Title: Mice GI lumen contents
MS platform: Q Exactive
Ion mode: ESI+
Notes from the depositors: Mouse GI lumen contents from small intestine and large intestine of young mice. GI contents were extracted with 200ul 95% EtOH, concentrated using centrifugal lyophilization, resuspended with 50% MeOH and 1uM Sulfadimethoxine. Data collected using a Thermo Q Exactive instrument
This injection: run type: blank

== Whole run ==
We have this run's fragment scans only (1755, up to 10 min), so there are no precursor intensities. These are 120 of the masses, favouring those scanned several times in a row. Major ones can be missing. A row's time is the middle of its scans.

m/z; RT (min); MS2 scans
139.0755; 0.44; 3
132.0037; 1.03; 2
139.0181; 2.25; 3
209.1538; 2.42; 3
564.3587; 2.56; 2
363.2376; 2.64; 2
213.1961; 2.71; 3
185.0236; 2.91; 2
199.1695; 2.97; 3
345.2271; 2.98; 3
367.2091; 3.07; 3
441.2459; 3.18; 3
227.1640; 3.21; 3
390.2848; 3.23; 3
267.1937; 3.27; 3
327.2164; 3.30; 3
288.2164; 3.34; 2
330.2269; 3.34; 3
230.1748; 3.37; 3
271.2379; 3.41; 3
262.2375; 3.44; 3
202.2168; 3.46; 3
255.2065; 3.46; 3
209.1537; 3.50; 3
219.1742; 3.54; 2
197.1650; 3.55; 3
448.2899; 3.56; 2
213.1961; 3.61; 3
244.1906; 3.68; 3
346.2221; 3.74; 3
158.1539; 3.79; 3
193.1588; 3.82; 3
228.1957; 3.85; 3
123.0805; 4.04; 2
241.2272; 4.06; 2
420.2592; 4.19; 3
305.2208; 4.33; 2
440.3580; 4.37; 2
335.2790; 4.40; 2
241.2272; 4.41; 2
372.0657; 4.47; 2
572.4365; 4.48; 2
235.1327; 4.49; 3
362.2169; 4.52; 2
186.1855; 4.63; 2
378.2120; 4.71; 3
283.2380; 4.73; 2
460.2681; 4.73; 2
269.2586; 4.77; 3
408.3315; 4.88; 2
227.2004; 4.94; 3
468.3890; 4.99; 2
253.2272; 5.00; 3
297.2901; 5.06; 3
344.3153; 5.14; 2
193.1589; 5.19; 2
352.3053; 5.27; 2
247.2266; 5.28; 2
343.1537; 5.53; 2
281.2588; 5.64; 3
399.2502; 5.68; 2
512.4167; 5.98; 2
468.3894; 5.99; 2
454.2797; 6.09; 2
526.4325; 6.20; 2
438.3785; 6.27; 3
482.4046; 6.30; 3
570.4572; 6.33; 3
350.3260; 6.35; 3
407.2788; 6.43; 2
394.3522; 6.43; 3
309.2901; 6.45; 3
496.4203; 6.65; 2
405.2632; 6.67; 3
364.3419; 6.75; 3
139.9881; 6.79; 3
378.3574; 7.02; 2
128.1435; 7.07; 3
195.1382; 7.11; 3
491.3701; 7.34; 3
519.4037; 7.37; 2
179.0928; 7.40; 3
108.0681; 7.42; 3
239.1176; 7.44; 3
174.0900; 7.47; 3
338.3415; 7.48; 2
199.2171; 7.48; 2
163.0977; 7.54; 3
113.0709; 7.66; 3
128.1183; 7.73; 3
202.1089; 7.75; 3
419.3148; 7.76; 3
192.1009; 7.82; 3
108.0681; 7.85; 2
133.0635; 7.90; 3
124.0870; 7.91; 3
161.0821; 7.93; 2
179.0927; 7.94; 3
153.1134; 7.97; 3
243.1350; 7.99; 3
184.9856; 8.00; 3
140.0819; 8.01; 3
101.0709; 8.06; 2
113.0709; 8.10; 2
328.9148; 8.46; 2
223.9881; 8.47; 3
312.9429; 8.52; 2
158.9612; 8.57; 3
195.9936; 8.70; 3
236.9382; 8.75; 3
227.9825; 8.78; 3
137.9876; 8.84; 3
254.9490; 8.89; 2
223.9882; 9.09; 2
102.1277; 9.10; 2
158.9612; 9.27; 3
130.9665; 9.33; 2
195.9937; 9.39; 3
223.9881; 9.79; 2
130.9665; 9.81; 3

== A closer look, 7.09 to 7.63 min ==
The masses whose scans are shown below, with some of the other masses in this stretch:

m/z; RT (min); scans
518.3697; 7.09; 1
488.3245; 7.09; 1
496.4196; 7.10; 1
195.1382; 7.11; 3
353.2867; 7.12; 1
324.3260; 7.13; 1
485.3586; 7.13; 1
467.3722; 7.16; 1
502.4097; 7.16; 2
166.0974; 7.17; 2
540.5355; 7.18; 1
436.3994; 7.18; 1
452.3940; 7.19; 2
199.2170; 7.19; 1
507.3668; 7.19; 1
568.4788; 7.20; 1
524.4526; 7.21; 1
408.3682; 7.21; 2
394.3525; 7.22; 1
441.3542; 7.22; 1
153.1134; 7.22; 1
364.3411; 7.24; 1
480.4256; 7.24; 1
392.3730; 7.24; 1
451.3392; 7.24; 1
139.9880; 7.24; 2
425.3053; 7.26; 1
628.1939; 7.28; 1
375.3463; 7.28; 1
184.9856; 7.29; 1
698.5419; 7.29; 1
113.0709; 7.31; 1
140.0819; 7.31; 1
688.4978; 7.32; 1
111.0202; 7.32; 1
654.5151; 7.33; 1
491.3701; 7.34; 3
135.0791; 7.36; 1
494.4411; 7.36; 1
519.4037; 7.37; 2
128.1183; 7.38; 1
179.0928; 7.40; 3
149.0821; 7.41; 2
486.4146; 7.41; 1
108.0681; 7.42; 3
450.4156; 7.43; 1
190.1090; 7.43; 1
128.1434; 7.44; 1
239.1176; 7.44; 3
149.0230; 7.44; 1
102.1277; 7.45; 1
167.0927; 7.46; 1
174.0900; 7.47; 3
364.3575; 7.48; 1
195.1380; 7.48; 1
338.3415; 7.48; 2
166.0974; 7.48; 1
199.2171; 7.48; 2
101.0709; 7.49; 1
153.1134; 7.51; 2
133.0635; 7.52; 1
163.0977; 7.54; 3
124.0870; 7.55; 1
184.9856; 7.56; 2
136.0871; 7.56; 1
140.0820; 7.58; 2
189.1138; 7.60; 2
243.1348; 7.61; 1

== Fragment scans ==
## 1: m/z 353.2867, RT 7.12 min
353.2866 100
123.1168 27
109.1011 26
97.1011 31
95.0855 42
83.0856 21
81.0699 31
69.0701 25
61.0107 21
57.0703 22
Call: Low-mass fragments fit 109.1011 C8H13+, 97.1011 C7H13+, 95.0855 C7H11+, 83.0856 C6H11+, 81.0699 C6H9+, 69.0701 C5H9+, 57.0703 C4H9+. Formula: undetermined. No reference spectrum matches.

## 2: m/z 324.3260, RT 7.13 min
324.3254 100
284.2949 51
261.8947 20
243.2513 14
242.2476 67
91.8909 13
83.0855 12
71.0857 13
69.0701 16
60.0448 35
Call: Ion formula probably C21H42NO+.
Peak assignments:
  m/z 324.3254 C21H42NO+ (precursor)
  m/z 284.2949 C18H38NO+ (C3H4 lost)
  m/z 242.2476 C15H32NO+ (C6H10 lost)
  m/z 83.0855 C6H11+
  m/z 71.0857 C5H11+
  m/z 69.0701 C5H9+
  m/z 60.0448 C2H6NO+

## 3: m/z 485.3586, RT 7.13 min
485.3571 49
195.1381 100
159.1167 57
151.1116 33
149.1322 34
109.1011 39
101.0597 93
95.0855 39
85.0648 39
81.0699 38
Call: Low-mass fragments fit 159.1167 C12H15+, 151.1116 C10H15O+, 149.1322 C11H17+, 109.1011 C8H13+, 101.0597 C5H9O2+, 95.0855 C7H11+, 85.0648 C5H9O+, 81.0699 C6H9+. Formula: undetermined. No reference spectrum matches.

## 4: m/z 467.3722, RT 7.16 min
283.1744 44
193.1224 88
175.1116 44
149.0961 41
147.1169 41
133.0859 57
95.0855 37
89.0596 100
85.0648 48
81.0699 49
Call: Ion formula probably C28H51O5+.
Peak assignments:
  m/z 193.1224 C12H17O2+
  m/z 175.1116 C12H15O+
  m/z 149.0961 C10H13O+
  m/z 147.1169 C11H15+
  m/z 95.0855 C7H11+
  m/z 85.0648 C5H9O+
  m/z 81.0699 C6H9+

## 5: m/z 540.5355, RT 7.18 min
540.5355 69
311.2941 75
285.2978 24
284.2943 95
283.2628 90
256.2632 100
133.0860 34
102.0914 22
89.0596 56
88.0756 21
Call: Ion formula C34H70NO3+; adduct and structure open.
Peak assignments:
  m/z 540.5355 C34H70NO3+ (precursor)
  m/z 311.2941 C20H39O2+
  m/z 284.2943 C18H38NO+
  m/z 283.2628 C18H35O2+
  m/z 256.2632 C16H34NO+
  m/z 102.0914 C5H12NO+
  m/z 88.0756 C4H10NO+

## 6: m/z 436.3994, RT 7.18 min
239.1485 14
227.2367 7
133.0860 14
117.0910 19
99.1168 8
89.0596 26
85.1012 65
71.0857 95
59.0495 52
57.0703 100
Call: Tentatively CCCCCCCCCCCCOCC(C)OCC(C)OCC(C)OCC(C)O or a related isomer (C24H50O5, [M+NH4]+). Class: Organooxygen compounds.
Peak assignments:
  m/z 227.2367 C15H31O+
  m/z 117.0910 C6H13O2+
  m/z 99.1168 C7H15+
  m/z 85.1012 C6H13+
  m/z 71.0857 C5H11+
  m/z 59.0495 C3H7O+
  m/z 57.0703 C4H9+

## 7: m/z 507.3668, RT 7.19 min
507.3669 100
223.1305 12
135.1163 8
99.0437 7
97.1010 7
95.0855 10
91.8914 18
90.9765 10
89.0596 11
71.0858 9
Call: Ion C28H52NaO6+, likely [M+Na]+ of C28H52O6; structure open. This ion alone may not settle the call.
Peak assignments:
  m/z 507.3669 C28H52NaO6+ (precursor)
  m/z 223.1305 C11H20NaO3+
  m/z 135.1163 C10H15+
  m/z 99.0437 C5H7O2+
  m/z 97.1010 C7H13+
  m/z 95.0855 C7H11+
  m/z 71.0858 C5H11+

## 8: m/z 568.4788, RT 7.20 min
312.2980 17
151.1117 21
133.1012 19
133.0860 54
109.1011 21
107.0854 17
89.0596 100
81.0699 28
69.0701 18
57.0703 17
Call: Ion formula probably C30H66NO8+. The call may need more than this one scan.
Ranked candidates for C30H62O8 [M+NH4]+:
  0.34 CCCCCCCCCCCCCCCCOCCOCCOCCOCCOCCOCCOCCO
  0.66 something else
Peak assignments:
  m/z 151.1117 C10H15O+
  m/z 133.1012 C10H13+
  m/z 109.1011 C8H13+
  m/z 107.0854 C8H11+
  m/z 81.0699 C6H9+
  m/z 69.0701 C5H9+
  m/z 57.0703 C4H9+

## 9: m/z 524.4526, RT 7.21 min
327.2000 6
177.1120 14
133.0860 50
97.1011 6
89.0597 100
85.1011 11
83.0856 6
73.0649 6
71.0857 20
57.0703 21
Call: Tentatively CCCCCCCCCCCCCCCCOCCOCCOCCOCCOCCOCCO or a related isomer (C28H58O7, [M+NH4]+). Class: Organooxygen compounds.
Peak assignments:
  m/z 97.1011 C7H13+
  m/z 85.1011 C6H13+
  m/z 83.0856 C6H11+
  m/z 73.0649 C4H9O+
  m/z 71.0857 C5H11+
  m/z 57.0703 C4H9+

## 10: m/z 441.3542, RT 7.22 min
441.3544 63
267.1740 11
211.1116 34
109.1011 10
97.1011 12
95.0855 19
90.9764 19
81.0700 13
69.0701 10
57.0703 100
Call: Elutes with scan 6, and together they fit one molecule, C24H50O5, as [M+NH4]+ there and [M+Na]+ here. Tentatively CCCCCCCCCCCCOCC(C)OCC(C)OCC(C)OCC(C)O or a related isomer (C24H50O5, [M+Na]+). Class: Organooxygen compounds. This ion alone may not settle the call.
Peak assignments:
  m/z 441.3544 C24H50NaO5+ (precursor)
  m/z 109.1011 C8H13+
  m/z 97.1011 C7H13+
  m/z 95.0855 C7H11+
  m/z 81.0700 C6H9+
  m/z 69.0701 C5H9+
  m/z 57.0703 C4H9+

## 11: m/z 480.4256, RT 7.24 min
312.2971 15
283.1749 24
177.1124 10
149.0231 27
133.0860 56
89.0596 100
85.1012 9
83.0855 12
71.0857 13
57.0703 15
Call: Ion C26H58NO6+, likely [M+NH4]+ of C26H54O6; structure open. Class: Organooxygen compounds.
Ranked candidates for C26H54O6 [M+NH4]+:
  0.46 2-[2-[2-[2-(2-hexadecoxyethoxy)ethoxy]ethoxy]ethoxy]ethanol, CCCCCCCCCCCCCCCCOCCOCCOCCOCCOCCO
  0.54 something else
Peak assignments:
  m/z 85.1012 C6H13+
  m/z 83.0855 C6H11+
  m/z 71.0857 C5H11+
  m/z 57.0703 C4H9+

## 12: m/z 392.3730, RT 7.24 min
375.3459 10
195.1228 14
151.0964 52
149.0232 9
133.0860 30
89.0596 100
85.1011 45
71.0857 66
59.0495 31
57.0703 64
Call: Tentatively 2-[2-(2-hexadecoxyethoxy)ethoxy]ethanol, CCCCCCCCCCCCCCCCOCCOCCOCCO or a related isomer (C22H46O4, [M+NH4]+).
Peak assignments:
  m/z 375.3459 C22H47O4+ (NH3 lost)
  m/z 151.0964 C6H15O4+
  m/z 85.1011 C6H13+
  m/z 71.0857 C5H11+
  m/z 59.0495 C3H7O+
  m/z 57.0703 C4H9+

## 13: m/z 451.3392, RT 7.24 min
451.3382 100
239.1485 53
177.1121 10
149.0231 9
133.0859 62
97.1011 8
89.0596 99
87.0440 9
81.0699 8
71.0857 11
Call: Low-mass fragments fit 133.0859 C6H13O3+, 97.1011 C7H13+, 89.0596 C4H9O2+, 87.0440 C4H7O2+, 81.0699 C6H9+, 71.0857 C5H11+. Possible markers: 133.0859 (polyethylene glycol unit), 89.0596 (polyethylene glycol unit). Formula: undetermined. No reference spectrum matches.

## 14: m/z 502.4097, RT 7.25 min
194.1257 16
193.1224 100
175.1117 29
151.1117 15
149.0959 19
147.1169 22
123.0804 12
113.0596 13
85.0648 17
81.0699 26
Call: Appears at about the same time as scan 7, and the two masses fit one molecule, C28H52O6, as [M+Na]+ there and [M+NH4]+ here. That would make the ion C28H56NO6+.
Peak assignments:
  m/z 193.1224 C12H17O2+
  m/z 175.1117 C12H15O+
  m/z 151.1117 C10H15O+
  m/z 149.0959 C10H13O+
  m/z 147.1169 C11H15+
  m/z 123.0804 C8H11O+
  m/z 113.0596 C6H9O2+
  m/z 85.0648 C5H9O+
  m/z 81.0699 C6H9+

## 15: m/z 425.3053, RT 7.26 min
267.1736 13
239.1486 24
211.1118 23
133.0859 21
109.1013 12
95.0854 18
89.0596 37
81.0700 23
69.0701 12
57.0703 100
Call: Ion C28H41O3+, likely [M+H]+ of C28H40O3; structure open.
Peak assignments:
  m/z 267.1736 C19H23O+
  m/z 211.1118 C15H15O+
  m/z 109.1013 C8H13+
  m/z 95.0854 C7H11+
  m/z 81.0700 C6H9+
  m/z 69.0701 C5H9+
  m/z 57.0703 C4H9+

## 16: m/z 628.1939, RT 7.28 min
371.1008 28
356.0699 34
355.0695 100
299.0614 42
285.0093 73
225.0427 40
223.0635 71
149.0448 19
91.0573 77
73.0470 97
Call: Low-mass fragments fit 149.0448 C5H9O5+. Formula: undetermined. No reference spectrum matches.

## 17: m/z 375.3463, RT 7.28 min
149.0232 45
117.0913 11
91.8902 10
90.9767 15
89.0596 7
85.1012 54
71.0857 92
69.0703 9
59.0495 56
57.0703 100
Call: Appears at about the same time as scan 12, and the two masses fit one molecule, C22H46O4, as [M+NH4]+ there and [M+H]+ here. So this ion is probably C22H47O4+.
Ranked candidates for C22H46O4 [M+H]+:
  0.09 2-[2-[2-(11-methyldodecoxy)propoxy]propoxy]propan-1-ol, CC(C)CCCCCCCCCCOC(C)COC(C)COC(C)CO
  0.07 CCCCCCCCCCCCCOCC(C)OCC(C)OCC(C)O (in silico)
  0.84 something else
Peak assignments:
  m/z 117.0913 C6H13O2+
  m/z 85.1012 C6H13+
  m/z 71.0857 C5H11+
  m/z 69.0703 C5H9+
  m/z 59.0495 C3H7O+
  m/z 57.0703 C4H9+

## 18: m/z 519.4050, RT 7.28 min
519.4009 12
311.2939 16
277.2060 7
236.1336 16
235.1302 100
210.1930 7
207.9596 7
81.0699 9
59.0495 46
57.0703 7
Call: Low-mass fragments fit 81.0699 C6H9+, 59.0495 C3H7O+, 57.0703 C4H9+. Formula: undetermined. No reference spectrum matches.

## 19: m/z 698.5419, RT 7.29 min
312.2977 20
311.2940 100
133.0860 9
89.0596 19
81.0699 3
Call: Likely CCCCCCCCCCCCCCCCCC(=O)OCCOCCOCCOCCOCCOCCOCCOCCOCCO or a close isomer (C36H72O11, [M+NH4]+). Class: Fatty Acyls.
Peak assignments:
  m/z 311.2940 C20H39O2+
  m/z 133.0860 C6H13O3+
  m/z 89.0596 C4H9O2+

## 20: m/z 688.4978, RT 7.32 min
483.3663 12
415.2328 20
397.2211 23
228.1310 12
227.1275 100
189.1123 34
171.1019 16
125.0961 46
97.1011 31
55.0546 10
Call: Ion formula probably C37H70NO10+.
Peak assignments:
  m/z 415.2328 C21H35O8+
  m/z 227.1275 C12H19O4+
  m/z 189.1123 C9H17O4+
  m/z 171.1019 C9H15O3+
  m/z 125.0961 C8H13O+
  m/z 97.1011 C7H13+
  m/z 55.0546 C4H7+

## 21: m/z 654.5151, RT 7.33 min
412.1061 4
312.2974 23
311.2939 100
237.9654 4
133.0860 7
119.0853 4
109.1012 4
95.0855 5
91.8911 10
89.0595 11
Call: Low-mass fragments fit 133.0860 C6H13O3+, 89.0595 C4H9O2+. Formula: undetermined. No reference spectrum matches.

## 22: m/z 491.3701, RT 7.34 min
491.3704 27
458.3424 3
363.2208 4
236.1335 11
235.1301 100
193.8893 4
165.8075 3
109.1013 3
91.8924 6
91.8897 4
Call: Ion C28H52NaO5+, likely [M+Na]+ of C28H52O5; structure open. This ion alone may not settle the call.
Peak assignments:
  m/z 491.3704 C28H52NaO5+ (precursor)
  m/z 235.1301 C12H20NaO3+

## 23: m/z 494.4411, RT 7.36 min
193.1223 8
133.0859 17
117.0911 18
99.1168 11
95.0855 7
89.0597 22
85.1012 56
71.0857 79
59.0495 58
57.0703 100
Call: Ion C27H60NO6+, likely [M+NH4]+ of C27H56O6; structure open. Class: Organooxygen compounds.
Ranked candidates for C27H56O6 [M+NH4]+:
  0.19 CCCCCCCCCCCCOCC(C)OCC(C)OCC(C)OCC(C)OCC(C)O (in silico)
  0.12 CCCCCCCCCCCCOC(C)COC(C)COC(C)COC(C)COC(C)CO
  0.69 something else
Peak assignments:
  m/z 193.1223 C12H17O2+
  m/z 117.0911 C6H13O2+
  m/z 99.1168 C7H15+
  m/z 95.0855 C7H11+
  m/z 85.1012 C6H13+
  m/z 71.0857 C5H11+
  m/z 59.0495 C3H7O+
  m/z 57.0703 C4H9+

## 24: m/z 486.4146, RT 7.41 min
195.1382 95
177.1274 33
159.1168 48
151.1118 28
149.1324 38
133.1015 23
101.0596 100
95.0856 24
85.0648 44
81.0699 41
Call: Comes out with scan 22, and together they fit one molecule, C28H52O5, as [M+Na]+ there and [M+NH4]+ here. The ion is then C28H56NO5+.
Peak assignments:
  m/z 195.1382 C12H19O2+
  m/z 177.1274 C12H17O+
  m/z 159.1168 C12H15+
  m/z 151.1118 C10H15O+
  m/z 149.1324 C11H17+
  m/z 133.1015 C10H13+
  m/z 101.0596 C5H9O2+
  m/z 95.0856 C7H11+
  m/z 85.0648 C5H9O+
  m/z 81.0699 C6H9+

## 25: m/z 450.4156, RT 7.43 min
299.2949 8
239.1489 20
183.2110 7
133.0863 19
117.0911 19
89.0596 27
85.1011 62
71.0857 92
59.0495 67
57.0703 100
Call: Ion C25H56NO5+, likely [M+NH4]+ of C25H52O5; structure open.
Ranked candidates for C25H52O5 [M+NH4]+:
  0.19 CCCCCCCCCCCCCOCC(C)OCC(C)OCC(C)OCC(C)O (in silico)
  0.81 something else
Peak assignments:
  m/z 183.2110 C13H27+
  m/z 117.0911 C6H13O2+
  m/z 85.1011 C6H13+
  m/z 71.0857 C5H11+
  m/z 59.0495 C3H7O+
  m/z 57.0703 C4H9+

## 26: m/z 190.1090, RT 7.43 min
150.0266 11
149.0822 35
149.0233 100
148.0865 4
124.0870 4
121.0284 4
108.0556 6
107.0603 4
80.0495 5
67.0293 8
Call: Ion formula probably C9H12N5+. Much of the strong signal is not assigned to this ion.

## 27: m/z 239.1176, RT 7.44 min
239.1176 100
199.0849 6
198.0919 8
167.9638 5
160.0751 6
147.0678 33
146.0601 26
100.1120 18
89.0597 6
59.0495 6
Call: Ion C15H15N2O+, likely [M+H]+ of C15H14N2O; structure open.
Peak assignments:
  m/z 239.1176 C15H15N2O+ (precursor)
  m/z 198.0919 C13H12NO+ (C2H3N lost)
  m/z 160.0751 C10H10NO+ (C5H5N lost)
  m/z 147.0678 C9H9NO+•
  m/z 146.0601 C9H8NO+ (C6H7N lost)
  m/z 59.0495 C3H7O+

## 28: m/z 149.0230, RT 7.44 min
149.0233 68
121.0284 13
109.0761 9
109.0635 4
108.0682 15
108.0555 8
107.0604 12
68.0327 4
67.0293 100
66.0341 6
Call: Ion formula probably C8H5O3+. The call may need more than this one scan. Much of the strong signal is not assigned to this ion.

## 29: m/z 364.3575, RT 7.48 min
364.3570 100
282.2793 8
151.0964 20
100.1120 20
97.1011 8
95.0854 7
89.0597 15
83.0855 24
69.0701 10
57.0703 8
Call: Ion formula C24H46NO+; adduct and structure open.
Peak assignments:
  m/z 364.3570 C24H46NO+ (precursor)
  m/z 282.2793 C18H36NO+ (C6H10 lost)
  m/z 100.1120 C6H14N+
  m/z 97.1011 C7H13+
  m/z 95.0854 C7H11+
  m/z 83.0855 C6H11+
  m/z 69.0701 C5H9+
  m/z 57.0703 C4H9+

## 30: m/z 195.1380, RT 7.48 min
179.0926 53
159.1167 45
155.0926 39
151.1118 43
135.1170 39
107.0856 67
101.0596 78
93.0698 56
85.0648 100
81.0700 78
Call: Ion formula C12H19O2+; adduct and structure open.
Peak assignments:
  m/z 159.1167 C12H15+ (2 H2O lost)
  m/z 151.1118 C10H15O+ (C2H4O lost)
  m/z 135.1170 C10H15+ (C2H4O2 lost)
  m/z 107.0856 C8H11+ (C4H8O2 lost)
  m/z 101.0596 C5H9O2+ (C7H10 lost)
  m/z 93.0698 C7H9+
  m/z 85.0648 C5H9O+
  m/z 81.0700 C6H9+

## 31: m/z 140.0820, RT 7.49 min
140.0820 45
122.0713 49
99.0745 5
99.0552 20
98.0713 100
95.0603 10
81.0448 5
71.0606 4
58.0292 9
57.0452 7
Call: Ion formula C6H10N3O+; adduct and structure open. Class: Organonitrogen compounds.
Peak assignments:
  m/z 140.0820 C6H10N3O+ (precursor)
  m/z 122.0713 C6H8N3+ (H2O lost)
  m/z 99.0552 C4H7N2O+ (C2H3N lost)
  m/z 98.0713 C4H8N3+ (C2H2O lost)
  m/z 95.0603 C5H7N2+ (CH3NO lost)
  m/z 81.0448 C4H5N2+ (C2H5NO lost)
  m/z 71.0606 C3H7N2+ (C3H3NO lost)
  m/z 58.0292 C2H4NO+ (C4H6N2 lost)
  m/z 57.0452 C2H5N2+ (C4H5NO lost)

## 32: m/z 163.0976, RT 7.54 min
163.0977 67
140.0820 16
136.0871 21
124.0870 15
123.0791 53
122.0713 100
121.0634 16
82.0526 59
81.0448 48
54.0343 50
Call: Ion formula C8H11N4+; adduct and structure open.
Peak assignments:
  m/z 163.0977 C8H11N4+ (precursor)
  m/z 136.0871 C7H10N3+ (HCN lost)
  m/z 124.0870 C6H10N3+ (C2HN lost)
  m/z 123.0791 C6H9N3+•
  m/z 122.0713 C6H8N3+ (C2H3N lost)
  m/z 121.0634 C6H7N3+•
  m/z 81.0448 C4H5N2+ (C4H6N2 lost)
  m/z 54.0343 C3H4N+

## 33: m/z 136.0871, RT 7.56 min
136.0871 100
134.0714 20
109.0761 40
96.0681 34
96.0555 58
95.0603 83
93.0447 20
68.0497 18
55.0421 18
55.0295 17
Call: Ion formula C7H10N3+; adduct and structure open.
Peak assignments:
  m/z 136.0871 C7H10N3+ (precursor)
  m/z 109.0761 C6H9N2+ (HCN lost)
  m/z 96.0555 C4H6N3+ (C3H4 lost)
  m/z 95.0603 C5H7N2+ (C2H3N lost)
  m/z 93.0447 C5H5N2+ (C2H5N lost)
  m/z 68.0497 C4H6N+ (C3H4N2 lost)
  m/z 55.0295 C2H3N2+ (C5H7N lost)

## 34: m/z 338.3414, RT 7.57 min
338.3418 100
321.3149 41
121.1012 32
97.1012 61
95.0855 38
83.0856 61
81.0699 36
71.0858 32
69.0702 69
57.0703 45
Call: C22H43NO, seen as [M+H]+: FA 22:1 amide. Double-bond position and branching are not determined. Compound class: fatty acid amide.
Peak assignments:
  m/z 338.3418 C22H44NO+ (precursor)
  m/z 321.3149 C22H41O+ (NH3 lost)
  m/z 97.1012 C7H13+
  m/z 95.0855 C7H11+
  m/z 83.0856 C6H11+
  m/z 81.0699 C6H9+
  m/z 71.0858 C5H11+
  m/z 69.0702 C5H9+
  m/z 57.0703 C4H9+

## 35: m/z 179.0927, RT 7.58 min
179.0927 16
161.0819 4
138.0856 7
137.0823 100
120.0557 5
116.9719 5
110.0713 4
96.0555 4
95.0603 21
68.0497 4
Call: Ion formula C8H11N4O+; adduct and structure open.
Peak assignments:
  m/z 179.0927 C8H11N4O+ (precursor)
  m/z 137.0823 C6H9N4+ (C2H2O lost)
  m/z 120.0557 C6H6N3+ (C2H5NO lost)
  m/z 96.0555 C4H6N3+ (C4H5NO lost)
  m/z 95.0603 C5H7N2+ (C3H4N2O lost)

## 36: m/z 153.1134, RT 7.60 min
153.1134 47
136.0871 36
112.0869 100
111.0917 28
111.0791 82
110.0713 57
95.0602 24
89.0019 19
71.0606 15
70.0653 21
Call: Ion formula C7H13N4+; adduct and structure open.
Peak assignments:
  m/z 153.1134 C7H13N4+ (precursor)
  m/z 136.0871 C7H10N3+ (NH3 lost)
  m/z 112.0869 C5H10N3+ (C2H3N lost)
  m/z 111.0917 C6H11N2+ (CH2N2 lost)
  m/z 110.0713 C5H8N3+ (C2H5N lost)
  m/z 95.0602 C5H7N2+ (C2H6N2 lost)
  m/z 71.0606 C3H7N2+ (C4H6N2 lost)
  m/z 70.0653 C4H8N+ (C3H5N3 lost)

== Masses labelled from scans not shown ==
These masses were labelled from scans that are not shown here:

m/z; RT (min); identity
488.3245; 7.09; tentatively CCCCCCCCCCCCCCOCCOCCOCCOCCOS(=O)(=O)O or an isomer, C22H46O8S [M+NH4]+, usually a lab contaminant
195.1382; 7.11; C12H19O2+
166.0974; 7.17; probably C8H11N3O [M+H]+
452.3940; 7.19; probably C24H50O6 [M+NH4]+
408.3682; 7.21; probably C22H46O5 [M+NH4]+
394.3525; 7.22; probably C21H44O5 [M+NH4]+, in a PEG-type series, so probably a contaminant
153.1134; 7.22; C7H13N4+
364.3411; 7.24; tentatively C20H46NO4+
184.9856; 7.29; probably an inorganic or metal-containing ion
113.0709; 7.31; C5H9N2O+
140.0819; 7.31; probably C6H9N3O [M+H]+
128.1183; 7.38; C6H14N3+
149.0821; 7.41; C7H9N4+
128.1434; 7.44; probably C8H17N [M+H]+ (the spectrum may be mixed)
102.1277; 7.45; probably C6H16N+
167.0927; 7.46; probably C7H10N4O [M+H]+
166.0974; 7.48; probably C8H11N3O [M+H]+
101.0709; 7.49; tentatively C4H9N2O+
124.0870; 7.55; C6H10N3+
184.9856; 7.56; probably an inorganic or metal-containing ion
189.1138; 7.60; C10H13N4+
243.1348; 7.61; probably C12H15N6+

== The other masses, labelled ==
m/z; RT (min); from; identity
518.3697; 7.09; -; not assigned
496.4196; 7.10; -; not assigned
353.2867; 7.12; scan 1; not assigned
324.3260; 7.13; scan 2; tentatively C21H42NO+
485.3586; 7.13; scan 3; not assigned
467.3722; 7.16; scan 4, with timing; probably [M+H-H2O]+ of the molecule that gives 502.4097 (C28H52O6)
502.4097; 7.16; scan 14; probably C28H52O6 [M+NH4]+
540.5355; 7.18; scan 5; C34H70NO3+
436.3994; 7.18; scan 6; tentatively CCCCCCCCCCCCOCC(C)OCC(C)OCC(C)OCC(C)O or an isomer, C24H50O5 [M+NH4]+, usually a lab contaminant
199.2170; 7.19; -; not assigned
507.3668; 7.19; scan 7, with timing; probably [M+Na]+ of the molecule that gives 502.4097 (C28H52O6)
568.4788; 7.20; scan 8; tentatively C30H66NO8+, in a PEG-type series, so probably a contaminant
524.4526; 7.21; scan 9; tentatively CCCCCCCCCCCCCCCCOCCOCCOCCOCCOCCOCCO or an isomer, C28H58O7 [M+NH4]+, usually a lab contaminant
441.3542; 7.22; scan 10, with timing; probably [M+Na]+ of the molecule that gives 436.3994 (tentatively CCCCCCCCCCCCOCC(C)OCC(C)OCC(C)OCC(C)O or an isomer), usually a lab contaminant
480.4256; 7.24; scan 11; probably C26H54O6 [M+NH4]+, in a PEG-type series, so probably a contaminant
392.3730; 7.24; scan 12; tentatively 2-[2-(2-hexadecoxyethoxy)ethoxy]ethanol or an isomer, C22H46O4 [M+NH4]+, usually a lab contaminant
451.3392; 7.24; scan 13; not assigned
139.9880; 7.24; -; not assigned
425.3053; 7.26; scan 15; probably C28H40O3 [M+H]+
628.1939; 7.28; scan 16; not assigned
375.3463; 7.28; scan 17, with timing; probably [M+H]+ of the molecule that gives 392.3730 (tentatively 2-[2-(2-hexadecoxyethoxy)ethoxy]ethanol or an isomer), usually a lab contaminant
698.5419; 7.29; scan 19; likely CCCCCCCCCCCCCCCCCC(=O)OCCOCCOCCOCCOCCOCCOCCOCCOCCO or an isomer, C36H72O11 [M+NH4]+, usually a lab contaminant
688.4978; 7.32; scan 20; tentatively C37H70NO10+
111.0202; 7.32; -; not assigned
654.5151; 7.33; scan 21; not assigned
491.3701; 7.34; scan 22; probably C28H52O5 [M+Na]+
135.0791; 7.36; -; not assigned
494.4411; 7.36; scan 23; probably C27H56O6 [M+NH4]+
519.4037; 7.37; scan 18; not assigned
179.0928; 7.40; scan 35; C8H11N4O+
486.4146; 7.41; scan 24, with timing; probably [M+NH4]+ of the molecule that gives 491.3701 (C28H52O5)
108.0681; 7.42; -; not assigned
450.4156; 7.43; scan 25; probably C25H52O5 [M+NH4]+
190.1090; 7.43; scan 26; tentatively C9H12N5+ (the spectrum may be mixed)
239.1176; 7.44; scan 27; probably C15H14N2O [M+H]+
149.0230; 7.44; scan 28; tentatively C8H5O3+ (the spectrum may be mixed)
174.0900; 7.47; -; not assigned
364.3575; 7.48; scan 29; C24H46NO+
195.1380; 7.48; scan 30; C12H19O2+
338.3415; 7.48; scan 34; putatively FA 22:1 amide, C22H43NO [M+H]+, usually a lab contaminant
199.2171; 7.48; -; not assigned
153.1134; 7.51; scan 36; C7H13N4+
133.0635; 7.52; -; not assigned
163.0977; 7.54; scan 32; C8H11N4+
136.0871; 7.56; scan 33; C7H10N3+
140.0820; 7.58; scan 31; C6H10N3O+

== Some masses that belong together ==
- At 7.16 min, 3 masses probably come from one molecule, C28H52O6: 502.4097 [M+NH4]+, 507.3668 [M+Na]+ and 467.3722 [M+H-H2O]+.
- At 7.18 min, 2 masses probably come from one molecule, tentatively CCCCCCCCCCCCOCC(C)OCC(C)OCC(C)OCC(C)O or an isomer (C24H50O5), usually a lab contaminant: 436.3994 [M+NH4]+ and 441.3542 [M+Na]+.
- At 7.24 min, 2 masses probably come from one molecule, tentatively 2-[2-(2-hexadecoxyethoxy)ethoxy]ethanol or an isomer (C22H46O4), usually a lab contaminant: 392.3730 [M+NH4]+ and 375.3463 [M+H]+.
- At 7.34 min, 2 masses probably come from one molecule, C28H52O5: 491.3701 [M+Na]+ and 486.4146 [M+NH4]+.